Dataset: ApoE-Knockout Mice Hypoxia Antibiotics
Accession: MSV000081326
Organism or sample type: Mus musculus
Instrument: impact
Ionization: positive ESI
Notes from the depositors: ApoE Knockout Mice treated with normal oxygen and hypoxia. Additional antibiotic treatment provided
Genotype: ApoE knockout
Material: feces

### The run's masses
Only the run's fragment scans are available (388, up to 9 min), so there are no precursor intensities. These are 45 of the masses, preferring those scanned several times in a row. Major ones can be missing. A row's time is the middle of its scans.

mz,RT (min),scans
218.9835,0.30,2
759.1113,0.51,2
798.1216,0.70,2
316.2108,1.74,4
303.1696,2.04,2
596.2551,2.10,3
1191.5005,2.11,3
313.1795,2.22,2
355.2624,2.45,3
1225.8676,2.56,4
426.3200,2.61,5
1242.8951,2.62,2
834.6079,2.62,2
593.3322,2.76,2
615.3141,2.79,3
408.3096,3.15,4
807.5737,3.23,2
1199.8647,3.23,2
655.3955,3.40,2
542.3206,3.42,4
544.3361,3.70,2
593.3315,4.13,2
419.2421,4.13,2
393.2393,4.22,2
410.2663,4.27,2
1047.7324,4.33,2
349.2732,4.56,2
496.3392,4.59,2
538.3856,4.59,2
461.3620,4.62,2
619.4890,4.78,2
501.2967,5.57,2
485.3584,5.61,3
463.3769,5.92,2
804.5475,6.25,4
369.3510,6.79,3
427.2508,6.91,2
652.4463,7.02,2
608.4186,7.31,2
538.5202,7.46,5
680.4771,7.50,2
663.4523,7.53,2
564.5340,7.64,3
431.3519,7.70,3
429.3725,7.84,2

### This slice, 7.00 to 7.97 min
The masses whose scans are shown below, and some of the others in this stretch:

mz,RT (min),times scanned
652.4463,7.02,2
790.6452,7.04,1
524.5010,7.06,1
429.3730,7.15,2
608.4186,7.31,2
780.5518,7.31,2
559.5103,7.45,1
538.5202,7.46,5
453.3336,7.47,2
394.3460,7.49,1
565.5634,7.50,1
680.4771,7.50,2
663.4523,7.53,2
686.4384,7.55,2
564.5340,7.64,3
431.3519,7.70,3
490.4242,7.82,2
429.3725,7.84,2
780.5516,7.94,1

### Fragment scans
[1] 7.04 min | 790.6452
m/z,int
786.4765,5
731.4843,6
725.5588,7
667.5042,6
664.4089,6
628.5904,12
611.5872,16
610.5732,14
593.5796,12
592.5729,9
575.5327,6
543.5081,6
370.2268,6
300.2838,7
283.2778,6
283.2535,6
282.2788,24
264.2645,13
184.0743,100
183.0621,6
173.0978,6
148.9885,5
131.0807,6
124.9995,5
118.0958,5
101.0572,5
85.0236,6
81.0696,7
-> Precursor loses C6H10O5 to 628.5904. Fragments with one fitting formula: 131.0807 C5H11N2O2+, 81.0696 C6H9+. Formula: undetermined. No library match.

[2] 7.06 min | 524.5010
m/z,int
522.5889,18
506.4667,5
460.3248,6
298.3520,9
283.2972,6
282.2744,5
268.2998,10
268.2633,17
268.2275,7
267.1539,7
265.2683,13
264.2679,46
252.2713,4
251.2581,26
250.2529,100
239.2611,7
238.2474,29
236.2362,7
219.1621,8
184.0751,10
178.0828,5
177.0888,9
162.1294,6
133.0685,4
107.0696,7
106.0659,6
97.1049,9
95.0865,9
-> Ion C33H66NO3+, likely [M+H]+ of C33H65NO3; structure open.
Peak formulas, by exact mass:
- 268.2998: C18H38N+
- 268.2633: C17H34NO+
- 268.2275: C16H30NO2+
- 264.2679: C18H34N+
- 250.2529: C17H32N+
- 236.2362: C16H30N+
- 107.0696: C4H11O3+

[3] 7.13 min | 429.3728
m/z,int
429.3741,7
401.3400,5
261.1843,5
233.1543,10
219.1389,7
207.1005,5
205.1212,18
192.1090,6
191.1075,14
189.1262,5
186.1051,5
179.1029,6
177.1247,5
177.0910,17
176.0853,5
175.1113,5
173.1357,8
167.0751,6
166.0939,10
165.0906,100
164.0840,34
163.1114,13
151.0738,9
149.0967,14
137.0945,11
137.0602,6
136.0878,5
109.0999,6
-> Composition C29H49O2+; not identified further. This scan alone may not settle the call.
Peak formulas, by exact mass:
- 429.3741: precursor
- 401.3400: C27H45O2+ (loss of C2H4)
- 261.1843: C17H25O2+
- 205.1212: C13H17O2+
- 189.1262: C13H17O+
- 177.0910: C11H13O2+
- 175.1113: C12H15O+
- 165.0906: C10H13O2+
- 163.1114: C11H15O+
- 149.0967: C10H13O+
- 137.0602: C8H9O2+

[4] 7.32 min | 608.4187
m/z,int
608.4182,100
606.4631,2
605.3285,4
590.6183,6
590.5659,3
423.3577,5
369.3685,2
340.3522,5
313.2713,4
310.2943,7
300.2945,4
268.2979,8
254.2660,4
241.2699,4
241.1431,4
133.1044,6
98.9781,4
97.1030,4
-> Ion formula probably C36H60NNaO3P+. Another ion of the same compound would help confirm this.

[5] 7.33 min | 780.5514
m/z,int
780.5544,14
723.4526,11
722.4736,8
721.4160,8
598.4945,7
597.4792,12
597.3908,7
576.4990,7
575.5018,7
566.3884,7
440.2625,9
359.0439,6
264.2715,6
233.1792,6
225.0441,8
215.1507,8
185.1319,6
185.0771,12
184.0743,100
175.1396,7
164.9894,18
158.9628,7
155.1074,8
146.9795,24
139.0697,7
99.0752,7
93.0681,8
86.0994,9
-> Ion C44H79NO8P+, likely [M+H]+ of C44H78NO8P; structure open.
Peak formulas, by exact mass:
- 780.5544: precursor
- 722.4736: C40H69NO8P+ (loss of C4H10)
- 597.3908: C33H58O7P+
- 576.4990: C36H66NO4+
- 575.5018: C37H67O4+
- 185.1319: C14H17+

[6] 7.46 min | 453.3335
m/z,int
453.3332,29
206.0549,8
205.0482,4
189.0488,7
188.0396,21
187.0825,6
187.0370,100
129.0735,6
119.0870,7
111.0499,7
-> Ion formula probably C28H46NaO3+. Another ion of the same compound would help confirm this.
Peak formulas, by exact mass:
- 453.3332: precursor
- 187.0370: C9H8NaO3+

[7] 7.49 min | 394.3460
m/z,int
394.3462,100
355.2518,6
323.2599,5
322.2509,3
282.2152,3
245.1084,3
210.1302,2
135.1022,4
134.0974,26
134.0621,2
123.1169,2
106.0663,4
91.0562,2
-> Composition C28H44N+; not identified further. This scan alone may not settle the call.

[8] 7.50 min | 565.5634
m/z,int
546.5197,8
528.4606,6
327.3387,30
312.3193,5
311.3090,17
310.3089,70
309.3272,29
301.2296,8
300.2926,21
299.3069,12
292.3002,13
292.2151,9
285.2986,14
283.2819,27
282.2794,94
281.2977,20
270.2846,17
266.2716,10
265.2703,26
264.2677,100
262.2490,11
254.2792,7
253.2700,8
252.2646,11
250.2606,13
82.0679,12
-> [M+H]+ of C36H72N2O2; a weak lead is N-[2-(hexadecanoylamino)ethyl]octadecanamide, CCCCCCCCCCCCCCCCCC(=O)NCCNC(=O)CCCCCCCCCCCCCCC or something close to it.
Peak formulas, by exact mass:
- 310.3089: C20H40NO+
- 292.3002: C20H38N+
- 282.2794: C18H36NO+
- 264.2677: C18H34N+

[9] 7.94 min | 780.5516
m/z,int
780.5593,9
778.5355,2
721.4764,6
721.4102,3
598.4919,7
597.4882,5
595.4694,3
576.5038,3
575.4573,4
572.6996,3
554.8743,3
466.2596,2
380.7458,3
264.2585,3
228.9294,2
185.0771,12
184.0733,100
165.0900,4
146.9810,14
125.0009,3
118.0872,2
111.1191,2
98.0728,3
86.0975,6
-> Ion C44H79NO8P+, likely [M+H]+ of C44H78NO8P; structure open.
Peak formulas, by exact mass:
- 780.5593: precursor
- 721.4764: C41H70O8P+ (loss of C3H9N)
- 598.4919: C35H69NO4P+
- 597.4882: C39H65O4+
- 184.0733: C5H15NO4P+
- 165.0900: C10H13O2+

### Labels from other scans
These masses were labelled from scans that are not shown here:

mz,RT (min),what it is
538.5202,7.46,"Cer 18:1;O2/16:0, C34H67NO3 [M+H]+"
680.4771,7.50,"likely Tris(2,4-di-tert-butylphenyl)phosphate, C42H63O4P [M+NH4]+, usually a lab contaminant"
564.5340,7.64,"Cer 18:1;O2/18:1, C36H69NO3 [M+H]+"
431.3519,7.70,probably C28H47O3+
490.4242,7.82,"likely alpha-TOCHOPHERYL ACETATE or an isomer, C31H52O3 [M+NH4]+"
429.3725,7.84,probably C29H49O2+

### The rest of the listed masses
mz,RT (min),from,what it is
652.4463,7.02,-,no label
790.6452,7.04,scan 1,no label
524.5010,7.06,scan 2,probably C33H65NO3 [M+H]+
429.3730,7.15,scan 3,probably C29H49O2+
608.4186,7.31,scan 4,tentatively C36H60NNaO3P+
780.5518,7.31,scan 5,probably C44H78NO8P [M+H]+
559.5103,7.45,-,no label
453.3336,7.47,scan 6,tentatively C28H46NaO3+
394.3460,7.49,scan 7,probably C28H44N+
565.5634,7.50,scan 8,"tentatively N-[2-(hexadecanoylamino)ethyl]octadecanamide or an isomer, C36H72N2O2 [M+H]+, usually a lab contaminant"
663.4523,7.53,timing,"probably [M+H]+ of the molecule that gives 680.4771 (likely Tris(2,4-di-tert-butylphenyl)phosphate), usually a lab contaminant"
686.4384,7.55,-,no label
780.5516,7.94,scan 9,probably C44H78NO8P [M+H]+

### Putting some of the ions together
- At 7.50 min, 2 masses probably come from one molecule, likely Tris(2,4-di-tert-butylphenyl)phosphate (C42H63O4P), usually a lab contaminant: 680.4771 [M+NH4]+ and 663.4523 [M+H]+.